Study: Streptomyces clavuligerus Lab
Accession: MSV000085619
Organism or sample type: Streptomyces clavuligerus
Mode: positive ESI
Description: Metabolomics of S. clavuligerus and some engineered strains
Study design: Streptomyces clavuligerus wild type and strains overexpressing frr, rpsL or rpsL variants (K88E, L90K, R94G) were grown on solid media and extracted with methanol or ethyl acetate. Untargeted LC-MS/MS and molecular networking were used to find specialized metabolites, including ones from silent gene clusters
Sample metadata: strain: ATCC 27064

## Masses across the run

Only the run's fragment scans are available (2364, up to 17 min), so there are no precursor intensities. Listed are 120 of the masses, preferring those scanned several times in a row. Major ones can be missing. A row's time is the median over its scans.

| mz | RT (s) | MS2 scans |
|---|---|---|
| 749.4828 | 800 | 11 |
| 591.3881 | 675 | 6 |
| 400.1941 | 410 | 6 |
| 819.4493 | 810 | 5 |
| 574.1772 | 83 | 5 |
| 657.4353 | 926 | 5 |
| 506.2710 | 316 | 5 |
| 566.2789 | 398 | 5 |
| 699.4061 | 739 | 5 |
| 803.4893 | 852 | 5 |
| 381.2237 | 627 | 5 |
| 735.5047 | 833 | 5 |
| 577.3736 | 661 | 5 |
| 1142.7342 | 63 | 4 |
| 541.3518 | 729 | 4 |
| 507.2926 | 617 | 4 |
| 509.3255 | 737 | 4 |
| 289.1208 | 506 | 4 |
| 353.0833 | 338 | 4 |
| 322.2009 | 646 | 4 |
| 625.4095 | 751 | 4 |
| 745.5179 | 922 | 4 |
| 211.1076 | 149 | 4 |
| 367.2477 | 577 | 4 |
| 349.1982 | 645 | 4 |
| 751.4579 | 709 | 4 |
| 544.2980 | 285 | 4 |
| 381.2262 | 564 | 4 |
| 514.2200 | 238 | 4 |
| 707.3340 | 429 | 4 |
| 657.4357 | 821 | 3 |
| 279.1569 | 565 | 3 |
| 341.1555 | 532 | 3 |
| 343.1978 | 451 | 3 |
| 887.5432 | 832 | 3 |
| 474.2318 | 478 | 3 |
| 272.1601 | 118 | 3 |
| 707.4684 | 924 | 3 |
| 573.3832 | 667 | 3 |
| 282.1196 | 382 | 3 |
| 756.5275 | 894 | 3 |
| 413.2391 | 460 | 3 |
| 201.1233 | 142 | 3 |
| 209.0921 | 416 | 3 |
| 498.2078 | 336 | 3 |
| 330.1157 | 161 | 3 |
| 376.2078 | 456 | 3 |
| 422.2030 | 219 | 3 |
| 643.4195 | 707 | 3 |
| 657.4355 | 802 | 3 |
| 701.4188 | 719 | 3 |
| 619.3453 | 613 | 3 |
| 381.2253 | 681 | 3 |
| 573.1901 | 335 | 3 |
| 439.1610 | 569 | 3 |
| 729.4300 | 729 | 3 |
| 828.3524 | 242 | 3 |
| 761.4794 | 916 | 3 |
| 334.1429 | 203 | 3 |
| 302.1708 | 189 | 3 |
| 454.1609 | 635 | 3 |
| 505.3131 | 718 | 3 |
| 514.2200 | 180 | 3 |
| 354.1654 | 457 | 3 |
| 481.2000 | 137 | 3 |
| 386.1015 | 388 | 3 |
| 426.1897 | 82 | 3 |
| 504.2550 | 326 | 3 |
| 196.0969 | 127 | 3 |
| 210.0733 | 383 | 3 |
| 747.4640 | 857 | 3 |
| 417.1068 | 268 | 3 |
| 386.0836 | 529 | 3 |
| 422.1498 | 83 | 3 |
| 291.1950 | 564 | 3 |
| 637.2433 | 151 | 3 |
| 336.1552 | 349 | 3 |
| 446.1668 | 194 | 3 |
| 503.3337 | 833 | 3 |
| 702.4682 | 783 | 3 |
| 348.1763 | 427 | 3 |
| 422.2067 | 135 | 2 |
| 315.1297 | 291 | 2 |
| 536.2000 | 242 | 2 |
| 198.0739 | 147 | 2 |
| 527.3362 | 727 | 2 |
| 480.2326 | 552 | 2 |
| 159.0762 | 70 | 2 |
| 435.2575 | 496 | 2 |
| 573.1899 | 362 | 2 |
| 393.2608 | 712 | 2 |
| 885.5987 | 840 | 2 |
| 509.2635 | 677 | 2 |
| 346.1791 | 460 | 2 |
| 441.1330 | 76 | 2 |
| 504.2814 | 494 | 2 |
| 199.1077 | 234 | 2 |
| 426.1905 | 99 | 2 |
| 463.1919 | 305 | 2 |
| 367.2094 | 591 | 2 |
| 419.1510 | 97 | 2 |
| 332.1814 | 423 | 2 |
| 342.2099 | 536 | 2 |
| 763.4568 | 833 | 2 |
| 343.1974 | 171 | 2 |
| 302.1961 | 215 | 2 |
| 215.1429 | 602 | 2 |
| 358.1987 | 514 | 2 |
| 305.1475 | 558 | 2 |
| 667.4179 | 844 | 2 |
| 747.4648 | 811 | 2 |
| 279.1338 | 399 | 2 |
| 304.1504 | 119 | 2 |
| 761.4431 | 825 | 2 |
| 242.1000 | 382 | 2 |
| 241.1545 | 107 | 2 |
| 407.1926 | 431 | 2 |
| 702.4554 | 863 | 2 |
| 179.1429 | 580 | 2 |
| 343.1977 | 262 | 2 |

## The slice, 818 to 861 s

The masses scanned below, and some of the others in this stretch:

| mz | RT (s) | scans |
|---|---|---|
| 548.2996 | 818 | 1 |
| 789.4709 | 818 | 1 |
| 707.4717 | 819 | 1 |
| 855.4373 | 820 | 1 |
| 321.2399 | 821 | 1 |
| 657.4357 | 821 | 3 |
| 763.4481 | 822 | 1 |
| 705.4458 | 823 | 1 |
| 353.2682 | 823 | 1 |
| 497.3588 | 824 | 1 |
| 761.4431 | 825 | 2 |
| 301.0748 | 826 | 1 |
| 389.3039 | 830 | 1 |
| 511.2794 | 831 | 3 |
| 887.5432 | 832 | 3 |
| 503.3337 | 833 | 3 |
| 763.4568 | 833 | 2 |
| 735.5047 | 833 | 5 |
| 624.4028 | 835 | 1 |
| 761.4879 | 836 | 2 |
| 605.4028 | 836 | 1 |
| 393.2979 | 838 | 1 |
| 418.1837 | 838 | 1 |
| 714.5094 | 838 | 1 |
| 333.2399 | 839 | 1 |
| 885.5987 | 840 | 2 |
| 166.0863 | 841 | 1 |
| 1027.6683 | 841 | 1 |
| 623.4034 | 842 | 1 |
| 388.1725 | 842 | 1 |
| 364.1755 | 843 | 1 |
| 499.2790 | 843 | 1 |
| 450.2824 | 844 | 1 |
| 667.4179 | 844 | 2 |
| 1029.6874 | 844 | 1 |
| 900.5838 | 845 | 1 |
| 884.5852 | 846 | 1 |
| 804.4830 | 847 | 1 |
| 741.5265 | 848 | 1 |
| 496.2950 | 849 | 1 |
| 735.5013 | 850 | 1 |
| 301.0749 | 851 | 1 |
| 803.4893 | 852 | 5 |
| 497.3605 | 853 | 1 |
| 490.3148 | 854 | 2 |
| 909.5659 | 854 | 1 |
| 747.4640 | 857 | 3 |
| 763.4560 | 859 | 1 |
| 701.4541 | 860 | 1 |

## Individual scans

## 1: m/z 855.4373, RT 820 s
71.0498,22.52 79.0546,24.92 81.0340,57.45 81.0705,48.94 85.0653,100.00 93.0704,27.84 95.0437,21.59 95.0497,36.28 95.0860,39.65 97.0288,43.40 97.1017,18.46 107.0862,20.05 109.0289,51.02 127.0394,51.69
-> Ion formula probably C43H67O17+.
Assigned peaks: 71.0498 C4H7O+; 79.0546 C6H7+; 81.0340 C5H5O+; 81.0705 C6H9+; 85.0653 C5H9O+; 93.0704 C7H9+; 95.0497 C6H7O+; 95.0860 C7H11+; 97.0288 C5H5O2+; 97.1017 C7H13+; 107.0862 C8H11+; 109.0289 C6H5O2+; 127.0394 C6H7O3+

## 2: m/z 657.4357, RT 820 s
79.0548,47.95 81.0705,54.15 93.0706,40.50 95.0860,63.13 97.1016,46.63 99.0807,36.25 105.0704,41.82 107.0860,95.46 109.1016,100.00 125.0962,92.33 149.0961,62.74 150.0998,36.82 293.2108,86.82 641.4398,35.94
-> Likely formula C39H60O8 ([M+H]+, ion C39H61O8+).
Assigned peaks: 79.0548 C6H7+; 81.0705 C6H9+; 93.0706 C7H9+; 95.0860 C7H11+; 97.1016 C7H13+; 99.0807 C6H11O+; 105.0704 C8H9+; 107.0860 C8H11+; 109.1016 C8H13+; 125.0962 C8H13O+; 149.0961 C10H13O+; 293.2108 C18H29O3+
Candidates for C39H60O8 [M+H]+, with the chance of each: C=CC=CCCC1OC2CCC3(C)OC4C(O)CC5(C)OC(CCC=C(C)C(C)=CC=O)C(C)CC5OC4CC3OC2CCC1(C)O 0.14; C=CC=CCCC1CC(C)(O)CC2OC3CC4OC5CC(C)C(CCC=C(C)C(C)=CC=O)OC5(C)CC(O)C4OC3(C)CCC2O1 0.10; not listed 0.76

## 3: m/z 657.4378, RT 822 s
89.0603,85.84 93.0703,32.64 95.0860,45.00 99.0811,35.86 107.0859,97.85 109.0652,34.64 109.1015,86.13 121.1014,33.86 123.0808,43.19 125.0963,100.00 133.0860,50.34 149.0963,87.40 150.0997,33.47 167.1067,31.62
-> [M+H]+ of C39H60O8; a weak lead is C=CC=CCCC1OC2CCC3(C)OC4C(O)CC5(C)OC(CCC=C(C)C(C)=CC=O)C(C)CC5OC4CC3OC2CCC1(C)O or something close to it.
Assigned peaks: 93.0703 C7H9+; 95.0860 C7H11+; 99.0811 C6H11O+; 107.0859 C8H11+; 109.0652 C7H9O+; 109.1015 C8H13+; 121.1014 C9H13+; 123.0808 C8H11O+; 125.0963 C8H13O+; 149.0963 C10H13O+; 167.1067 C10H15O2+
Candidates for C39H60O8 [M+H]+, with the chance of each: C=CC=CCCC1OC2CCC3(C)OC4C(O)CC5(C)OC(CCC=C(C)C(C)=CC=O)C(C)CC5OC4CC3OC2CCC1(C)O 0.29; C=CC=CCCC1CC(C)(O)CC2OC3CC4OC5CC(C)C(CCC=C(C)C(C)=CC=O)OC5(C)CC(O)C4OC3(C)CCC2O1 0.09; not listed 0.62

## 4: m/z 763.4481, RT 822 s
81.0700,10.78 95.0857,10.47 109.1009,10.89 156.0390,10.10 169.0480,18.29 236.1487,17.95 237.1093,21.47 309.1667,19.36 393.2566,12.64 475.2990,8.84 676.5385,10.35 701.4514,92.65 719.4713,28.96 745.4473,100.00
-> By mass alone: 109.1009 C8H13+, 95.0857 C7H11+, 81.0700 C6H9+. Formula: undetermined. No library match.

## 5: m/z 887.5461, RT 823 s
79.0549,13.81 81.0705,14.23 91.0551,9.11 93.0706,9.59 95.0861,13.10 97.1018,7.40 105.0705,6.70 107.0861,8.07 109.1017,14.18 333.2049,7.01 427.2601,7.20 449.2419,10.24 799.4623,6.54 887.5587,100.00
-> By mass alone: 109.1017 C8H13+, 107.0861 C8H11+, 105.0705 C8H9+, 97.1018 C7H13+, 95.0861 C7H11+, 81.0705 C6H9+. Formula: undetermined. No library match.

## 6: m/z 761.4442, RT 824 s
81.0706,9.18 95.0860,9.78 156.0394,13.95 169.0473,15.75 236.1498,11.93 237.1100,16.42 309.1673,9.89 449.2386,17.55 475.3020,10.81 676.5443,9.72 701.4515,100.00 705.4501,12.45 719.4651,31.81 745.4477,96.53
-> Ion formula probably C40H66NaO12+. This ion alone may not settle the call.

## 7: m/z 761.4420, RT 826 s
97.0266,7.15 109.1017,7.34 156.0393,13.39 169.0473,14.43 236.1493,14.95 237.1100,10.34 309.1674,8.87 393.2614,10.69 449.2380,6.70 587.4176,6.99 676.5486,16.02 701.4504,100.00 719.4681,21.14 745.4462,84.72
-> Ion formula probably C40H66NaO12+. This ion alone may not settle the call.

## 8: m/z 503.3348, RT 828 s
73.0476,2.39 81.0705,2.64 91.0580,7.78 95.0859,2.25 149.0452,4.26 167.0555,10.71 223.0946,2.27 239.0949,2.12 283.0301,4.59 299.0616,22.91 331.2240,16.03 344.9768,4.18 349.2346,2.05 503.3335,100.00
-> Reads as siloxane background ion.

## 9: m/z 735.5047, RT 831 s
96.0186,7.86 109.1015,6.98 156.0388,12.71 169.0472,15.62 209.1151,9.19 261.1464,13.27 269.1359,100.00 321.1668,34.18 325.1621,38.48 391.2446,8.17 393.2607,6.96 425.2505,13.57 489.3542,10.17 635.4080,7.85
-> By mass alone: 109.1015 C8H13+. Formula: undetermined. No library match.

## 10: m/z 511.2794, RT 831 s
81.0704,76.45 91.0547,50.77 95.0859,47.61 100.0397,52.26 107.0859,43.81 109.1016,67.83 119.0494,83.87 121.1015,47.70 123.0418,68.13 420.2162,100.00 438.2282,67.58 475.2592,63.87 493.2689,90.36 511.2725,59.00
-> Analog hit: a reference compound | CC(=O)C1C(C)CC2C1C=CC1C3CC=CC(=O)NCCC(O)c4[nH]c(O)c(c4O)C(=O)C=CC3CC12 | [M+H]+ | delta +2.0157 | +H2. Formula C29H38N2O6, [M+H]+. The formula is firmer than the structure.
Assigned peaks: 81.0704 C6H9+; 91.0547 C7H7+; 95.0859 C7H11+; 100.0397 C4H6NO2+; 107.0859 C8H11+; 109.1016 C8H13+; 121.1015 C9H13+; 420.2162 C26H30NO4+ loss of C3H9NO2; 438.2282 C26H32NO5+ loss of C3H7NO; 475.2592 C29H35N2O4+ loss of 2 H2O; 493.2689 C29H37N2O5+ loss of H2O

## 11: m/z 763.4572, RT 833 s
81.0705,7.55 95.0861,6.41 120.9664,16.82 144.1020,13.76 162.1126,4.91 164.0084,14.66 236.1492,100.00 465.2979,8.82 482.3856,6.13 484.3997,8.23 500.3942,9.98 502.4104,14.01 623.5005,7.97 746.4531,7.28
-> By mass alone: 144.1020 C7H14NO2+, 95.0861 C7H11+, 81.0705 C6H9+. Formula: undetermined. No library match.

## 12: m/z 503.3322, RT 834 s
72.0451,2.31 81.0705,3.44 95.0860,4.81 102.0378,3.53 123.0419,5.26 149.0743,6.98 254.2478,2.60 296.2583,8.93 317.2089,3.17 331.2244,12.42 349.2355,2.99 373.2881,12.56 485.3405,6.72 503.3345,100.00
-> By mass alone: 95.0860 C7H11+, 81.0705 C6H9+. Formula: undetermined. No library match.

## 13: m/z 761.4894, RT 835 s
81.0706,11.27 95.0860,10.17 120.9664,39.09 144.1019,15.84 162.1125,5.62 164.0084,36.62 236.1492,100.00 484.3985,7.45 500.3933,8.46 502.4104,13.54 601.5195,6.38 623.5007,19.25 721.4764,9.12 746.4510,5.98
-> By mass alone: 162.1125 C7H16NO3+, 144.1019 C7H14NO2+, 95.0860 C7H11+. Formula: undetermined. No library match.

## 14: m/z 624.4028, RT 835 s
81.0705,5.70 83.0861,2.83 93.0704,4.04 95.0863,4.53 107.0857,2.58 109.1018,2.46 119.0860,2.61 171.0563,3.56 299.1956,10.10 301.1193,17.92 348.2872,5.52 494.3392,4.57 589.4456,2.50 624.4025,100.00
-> By mass alone: 119.0860 C9H11+, 109.1018 C8H13+, 107.0857 C8H11+, 93.0704 C7H9+, 83.0861 C6H11+. Formula: undetermined. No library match.

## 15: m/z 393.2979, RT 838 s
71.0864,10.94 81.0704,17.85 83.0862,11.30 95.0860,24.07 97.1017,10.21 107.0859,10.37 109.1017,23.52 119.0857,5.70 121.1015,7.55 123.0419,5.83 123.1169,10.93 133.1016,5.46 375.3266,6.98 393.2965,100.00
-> Tentatively the lipid MG 19:1 (C22H42O4, [M+Na]+).
Assigned peaks: 71.0864 C5H11+; 81.0704 C6H9+; 83.0862 C6H11+; 95.0860 C7H11+; 97.1017 C7H13+; 107.0859 C8H11+; 109.1017 C8H13+; 119.0857 C9H11+; 121.1015 C9H13+; 123.0419 C5H8NaO2+; 123.1169 C9H15+; 133.1016 C10H13+; 393.2965 C22H42NaO4+ precursor

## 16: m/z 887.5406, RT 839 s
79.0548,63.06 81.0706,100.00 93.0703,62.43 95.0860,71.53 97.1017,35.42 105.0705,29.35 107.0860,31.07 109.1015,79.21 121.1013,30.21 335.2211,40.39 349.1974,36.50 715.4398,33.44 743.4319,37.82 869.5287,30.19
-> By mass alone: 121.1013 C9H13+, 109.1015 C8H13+, 107.0860 C8H11+, 105.0705 C8H9+, 97.1017 C7H13+, 95.0860 C7H11+, 93.0703 C7H9+, 79.0548 C6H7+. Formula: undetermined. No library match.

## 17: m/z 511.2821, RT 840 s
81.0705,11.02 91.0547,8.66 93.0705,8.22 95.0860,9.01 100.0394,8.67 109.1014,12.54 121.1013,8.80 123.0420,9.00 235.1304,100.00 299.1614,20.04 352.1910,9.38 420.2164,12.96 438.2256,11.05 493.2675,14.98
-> Likely formula C29H38N2O6 ([M+H]+, ion C29H39N2O6+).

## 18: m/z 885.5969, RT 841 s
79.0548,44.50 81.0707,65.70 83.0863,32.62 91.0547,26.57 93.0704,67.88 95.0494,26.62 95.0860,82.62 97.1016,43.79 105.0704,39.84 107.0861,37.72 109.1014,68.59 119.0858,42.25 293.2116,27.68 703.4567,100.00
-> By mass alone: 119.0858 C9H11+, 109.1014 C8H13+, 107.0861 C8H11+, 105.0704 C8H9+, 97.1016 C7H13+, 95.0860 C7H11+, 95.0494 C6H7O+, 93.0704 C7H9+, 91.0547 C7H7+, 79.0548 C6H7+. Possible markers: 91.0547 (benzyl or tropylium). Formula: undetermined. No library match.

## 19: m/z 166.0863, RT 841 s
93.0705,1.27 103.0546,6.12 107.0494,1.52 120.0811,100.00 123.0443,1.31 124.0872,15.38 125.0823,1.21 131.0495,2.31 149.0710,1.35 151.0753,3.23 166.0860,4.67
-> Level 2: Phenylalanine | C9H11NO2 | [M+H]+ | NC(Cc1ccccc1)C(=O)O. (Carboxylic acids and derivatives).
Assigned peaks: 93.0705 C7H9+ loss of C2H3NO2; 103.0546 C8H7+ loss of CH5NO2; 107.0494 C7H7O+ loss of C2H5NO; 120.0811 C8H10N+ loss of CH2O2; 131.0495 C9H7O+ loss of H2O + NH3; 166.0860 C9H12NO2+ precursor

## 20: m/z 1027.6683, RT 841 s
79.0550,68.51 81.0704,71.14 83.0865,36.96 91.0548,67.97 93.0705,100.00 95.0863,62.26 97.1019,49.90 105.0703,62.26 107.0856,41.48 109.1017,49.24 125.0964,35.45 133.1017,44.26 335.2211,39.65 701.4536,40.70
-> By mass alone: 133.1017 C10H13+, 125.0964 C8H13O+, 109.1017 C8H13+, 107.0856 C8H11+, 105.0703 C8H9+, 91.0548 C7H7+, 81.0704 C6H9+. Possible markers: 91.0548 (benzyl or tropylium). Formula: undetermined. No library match.

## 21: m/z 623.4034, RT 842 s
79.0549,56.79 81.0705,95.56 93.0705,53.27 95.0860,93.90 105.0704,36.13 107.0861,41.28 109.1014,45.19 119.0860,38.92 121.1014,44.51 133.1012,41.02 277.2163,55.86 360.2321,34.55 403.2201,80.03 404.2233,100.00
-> By mass alone: 133.1012 C10H13+, 121.1014 C9H13+, 119.0860 C9H11+, 109.1014 C8H13+, 107.0861 C8H11+, 105.0704 C8H9+, 95.0860 C7H11+, 93.0705 C7H9+, 81.0705 C6H9+. Formula: undetermined. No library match.

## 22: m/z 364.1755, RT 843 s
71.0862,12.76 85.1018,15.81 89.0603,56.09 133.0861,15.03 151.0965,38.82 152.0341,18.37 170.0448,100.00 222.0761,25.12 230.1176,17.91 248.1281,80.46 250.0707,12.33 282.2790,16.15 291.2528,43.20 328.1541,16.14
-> Likely formula C19H25NO6 ([M+H]+, ion C19H26NO6+).
Assigned peaks: 71.0862 C5H11+; 85.1018 C6H13+; 89.0603 C4H9O2+; 133.0861 C6H13O3+; 151.0965 C6H15O4+; 152.0341 C7H6NO3+; 170.0448 C7H8NO4+; 222.0761 C11H12NO4+; 230.1176 C14H16NO2+; 248.1281 C14H18NO3+; 250.0707 C12H12NO5+; 328.1541 C19H22NO4+ loss of 2 H2O

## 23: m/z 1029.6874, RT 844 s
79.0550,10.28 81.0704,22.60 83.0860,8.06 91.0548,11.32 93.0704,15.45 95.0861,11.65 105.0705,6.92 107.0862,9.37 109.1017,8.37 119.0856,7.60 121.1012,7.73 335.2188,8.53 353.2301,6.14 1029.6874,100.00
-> By mass alone: 121.1012 C9H13+, 119.0856 C9H11+, 109.1017 C8H13+, 95.0861 C7H11+, 93.0704 C7H9+, 91.0548 C7H7+, 83.0860 C6H11+, 81.0704 C6H9+. Possible markers: 91.0548 (benzyl or tropylium). Formula: undetermined. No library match.

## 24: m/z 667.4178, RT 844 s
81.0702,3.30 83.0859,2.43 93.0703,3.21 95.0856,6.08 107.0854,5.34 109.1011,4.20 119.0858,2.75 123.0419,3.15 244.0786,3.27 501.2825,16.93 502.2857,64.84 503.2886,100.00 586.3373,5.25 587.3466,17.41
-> By mass alone: 107.0854 C8H11+, 95.0856 C7H11+. Formula: undetermined. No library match.

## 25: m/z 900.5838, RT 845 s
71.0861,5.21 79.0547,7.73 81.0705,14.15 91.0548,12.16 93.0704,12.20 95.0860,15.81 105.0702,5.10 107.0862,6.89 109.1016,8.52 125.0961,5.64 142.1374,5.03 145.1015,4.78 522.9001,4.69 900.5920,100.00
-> By mass alone: 145.1015 C11H13+, 125.0961 C8H13O+, 109.1016 C8H13+, 105.0702 C8H9+, 95.0860 C7H11+, 93.0704 C7H9+, 91.0548 C7H7+, 81.0705 C6H9+, 79.0547 C6H7+, 71.0861 C5H11+. Possible markers: 91.0548 (benzyl or tropylium). Formula: undetermined. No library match.

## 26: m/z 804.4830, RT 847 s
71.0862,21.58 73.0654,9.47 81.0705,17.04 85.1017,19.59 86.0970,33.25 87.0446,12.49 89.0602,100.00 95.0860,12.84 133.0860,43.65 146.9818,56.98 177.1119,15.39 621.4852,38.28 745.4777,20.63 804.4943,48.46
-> By mass alone: 133.0860 C6H13O3+, 95.0860 C7H11+, 89.0602 C4H9O2+, 87.0446 C4H7O2+, 86.0970 C5H12N+, 85.1017 C6H13+, 81.0705 C6H9+. Possible markers: 133.0860 (polyethylene glycol unit), 89.0602 (polyethylene glycol unit), 86.0970 (leucine or isoleucine immonium). Formula: undetermined. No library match.

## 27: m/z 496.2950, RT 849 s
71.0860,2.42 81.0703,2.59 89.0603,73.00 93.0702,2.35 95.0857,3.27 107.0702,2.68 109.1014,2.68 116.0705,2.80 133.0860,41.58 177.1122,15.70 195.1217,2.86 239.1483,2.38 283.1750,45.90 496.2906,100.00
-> By mass alone: 133.0860 C6H13O3+, 89.0603 C4H9O2+. Possible markers: 133.0860 (polyethylene glycol unit), 89.0603 (polyethylene glycol unit). Formula: undetermined. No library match.

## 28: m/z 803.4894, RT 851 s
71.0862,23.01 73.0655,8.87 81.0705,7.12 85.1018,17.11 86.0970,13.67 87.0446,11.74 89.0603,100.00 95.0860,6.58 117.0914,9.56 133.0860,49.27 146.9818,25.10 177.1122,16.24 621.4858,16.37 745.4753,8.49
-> By mass alone: 133.0860 C6H13O3+, 117.0914 C6H13O2+, 95.0860 C7H11+, 89.0603 C4H9O2+, 87.0446 C4H7O2+, 86.0970 C5H12N+, 85.1018 C6H13+. Possible markers: 133.0860 (polyethylene glycol unit), 89.0603 (polyethylene glycol unit). Formula: undetermined. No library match.

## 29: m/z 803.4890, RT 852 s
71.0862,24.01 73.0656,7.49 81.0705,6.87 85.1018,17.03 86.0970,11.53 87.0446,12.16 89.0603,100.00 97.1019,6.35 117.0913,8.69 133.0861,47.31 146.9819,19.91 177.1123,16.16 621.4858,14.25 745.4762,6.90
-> By mass alone: 133.0861 C6H13O3+, 117.0913 C6H13O2+, 89.0603 C4H9O2+, 87.0446 C4H7O2+, 86.0970 C5H12N+, 85.1018 C6H13+, 81.0705 C6H9+. Possible markers: 133.0861 (polyethylene glycol unit), 89.0603 (polyethylene glycol unit). Formula: undetermined. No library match.

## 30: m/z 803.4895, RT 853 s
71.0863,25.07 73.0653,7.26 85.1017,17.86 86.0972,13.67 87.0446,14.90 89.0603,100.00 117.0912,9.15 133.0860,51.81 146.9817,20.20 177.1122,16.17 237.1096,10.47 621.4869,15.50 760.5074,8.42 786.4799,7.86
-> By mass alone: 133.0860 C6H13O3+, 117.0912 C6H13O2+, 89.0603 C4H9O2+, 87.0446 C4H7O2+, 85.1017 C6H13+, 73.0653 C4H9O+. Possible markers: 133.0860 (polyethylene glycol unit), 89.0603 (polyethylene glycol unit). Formula: undetermined. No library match.

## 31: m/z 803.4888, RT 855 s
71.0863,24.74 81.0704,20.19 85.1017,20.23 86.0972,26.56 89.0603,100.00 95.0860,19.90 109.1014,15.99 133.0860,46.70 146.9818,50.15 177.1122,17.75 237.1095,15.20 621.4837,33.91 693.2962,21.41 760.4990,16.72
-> By mass alone: 133.0860 C6H13O3+, 109.1014 C8H13+, 95.0860 C7H11+, 89.0603 C4H9O2+, 85.1017 C6H13+, 81.0704 C6H9+. Possible markers: 133.0860 (polyethylene glycol unit), 89.0603 (polyethylene glycol unit). Formula: undetermined. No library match.

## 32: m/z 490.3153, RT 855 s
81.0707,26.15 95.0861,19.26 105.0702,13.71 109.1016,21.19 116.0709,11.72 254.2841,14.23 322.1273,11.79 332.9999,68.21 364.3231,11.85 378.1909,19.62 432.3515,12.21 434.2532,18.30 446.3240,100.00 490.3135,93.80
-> Losses from the precursor: C4H8 to 434.2532. By mass alone: 116.0709 C5H10NO2+, 109.1016 C8H13+, 105.0702 C8H9+, 95.0861 C7H11+. Formula: undetermined. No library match.

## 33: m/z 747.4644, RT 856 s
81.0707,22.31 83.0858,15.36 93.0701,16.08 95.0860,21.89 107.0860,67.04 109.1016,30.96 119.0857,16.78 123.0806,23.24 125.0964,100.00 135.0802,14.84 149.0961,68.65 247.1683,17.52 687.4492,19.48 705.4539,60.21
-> [M+Na]+ of C40H68O11; a weak lead is Nigericin, COC1CC(CC2CCC(C)C(C(C)C(=O)O)O2)OC2(OC(C)(C3CCC(C)(C4OC(C5OC(O)(CO)C(C)CC5C)CC4C)O3)CC2C)C1C or something close to it. This ion alone may not settle the call.
Assigned peaks: 81.0707 C6H9+; 83.0858 C6H11+; 93.0701 C7H9+; 95.0860 C7H11+; 107.0860 C8H11+; 109.1016 C8H13+; 119.0857 C9H11+; 123.0806 C8H11O+; 125.0964 C8H13O+; 135.0802 C9H11O+; 149.0961 C10H13O+; 687.4492 C40H63O9+; 705.4539 C38H66NaO10+ loss of C2H2O

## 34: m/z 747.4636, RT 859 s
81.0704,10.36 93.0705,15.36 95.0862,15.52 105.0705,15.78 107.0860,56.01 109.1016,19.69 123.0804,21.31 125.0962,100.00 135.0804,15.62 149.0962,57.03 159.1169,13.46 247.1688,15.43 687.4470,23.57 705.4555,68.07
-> Losses from the precursor: C2H2O to 705.4555. By mass alone: 159.1169 C12H15+, 149.0962 C10H13O+, 135.0804 C9H11O+, 125.0962 C8H13O+, 123.0804 C8H11O+, 109.1016 C8H13+, 107.0860 C8H11+, 105.0705 C8H9+, 95.0862 C7H11+, 81.0704 C6H9+. Candidate ion formulas, none certain: C37H67N2O13+ 0.22; C35H72O14P+ 0.13. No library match.

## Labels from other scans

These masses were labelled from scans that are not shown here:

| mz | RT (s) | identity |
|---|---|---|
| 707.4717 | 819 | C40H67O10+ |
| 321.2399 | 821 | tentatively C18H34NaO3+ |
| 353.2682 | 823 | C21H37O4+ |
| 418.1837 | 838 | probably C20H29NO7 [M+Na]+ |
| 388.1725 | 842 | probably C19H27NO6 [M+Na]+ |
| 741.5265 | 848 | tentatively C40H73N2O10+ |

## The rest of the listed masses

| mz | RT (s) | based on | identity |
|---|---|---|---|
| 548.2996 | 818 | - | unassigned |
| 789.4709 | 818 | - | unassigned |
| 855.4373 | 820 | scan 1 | tentatively C43H67O17+ |
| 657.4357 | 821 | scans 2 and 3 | tentatively C=CC=CCCC1OC2CCC3(C)OC4C(O)CC5(C)OC(CCC=C(C)C(C)=CC=O)C(C)CC5OC4CC3OC2CCC1(C)O or an isomer, C39H60O8 [M+H]+ |
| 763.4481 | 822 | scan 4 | unassigned |
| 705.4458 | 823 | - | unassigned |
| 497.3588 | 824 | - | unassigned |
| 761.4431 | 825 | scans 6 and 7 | tentatively C40H66NaO12+ |
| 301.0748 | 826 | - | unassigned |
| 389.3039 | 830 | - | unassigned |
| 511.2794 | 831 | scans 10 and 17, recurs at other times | probably C29H38N2O6 [M+H]+ (perhaps background, or a peak's tail) |
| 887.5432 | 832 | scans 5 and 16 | unassigned |
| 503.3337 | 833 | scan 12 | unassigned |
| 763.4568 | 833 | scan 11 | unassigned |
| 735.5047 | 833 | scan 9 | unassigned |
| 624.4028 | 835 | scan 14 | unassigned |
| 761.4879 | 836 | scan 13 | unassigned |
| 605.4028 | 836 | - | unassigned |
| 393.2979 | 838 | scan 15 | tentatively MG 19:1, C22H42O4 [M+Na]+ |
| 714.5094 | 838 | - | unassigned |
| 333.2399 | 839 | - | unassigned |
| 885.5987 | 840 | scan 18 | unassigned |
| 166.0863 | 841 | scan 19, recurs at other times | putatively Phenylalanine, C9H11NO2 [M+H]+ (perhaps background, or a peak's tail) |
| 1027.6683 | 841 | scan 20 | unassigned |
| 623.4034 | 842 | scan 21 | unassigned |
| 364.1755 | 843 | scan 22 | probably C19H25NO6 [M+H]+ |
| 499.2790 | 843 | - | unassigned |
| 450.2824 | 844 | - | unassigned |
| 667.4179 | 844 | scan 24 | unassigned |
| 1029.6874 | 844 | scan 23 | unassigned |
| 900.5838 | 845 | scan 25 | unassigned |
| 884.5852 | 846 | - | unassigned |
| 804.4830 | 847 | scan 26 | unassigned |
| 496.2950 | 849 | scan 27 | unassigned |
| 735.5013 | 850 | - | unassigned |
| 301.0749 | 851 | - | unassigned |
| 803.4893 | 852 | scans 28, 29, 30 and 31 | unassigned |
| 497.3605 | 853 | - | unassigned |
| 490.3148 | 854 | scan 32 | unassigned |
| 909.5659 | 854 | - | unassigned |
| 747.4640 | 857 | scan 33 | tentatively Nigericin or an isomer, C40H68O11 [M+Na]+ |
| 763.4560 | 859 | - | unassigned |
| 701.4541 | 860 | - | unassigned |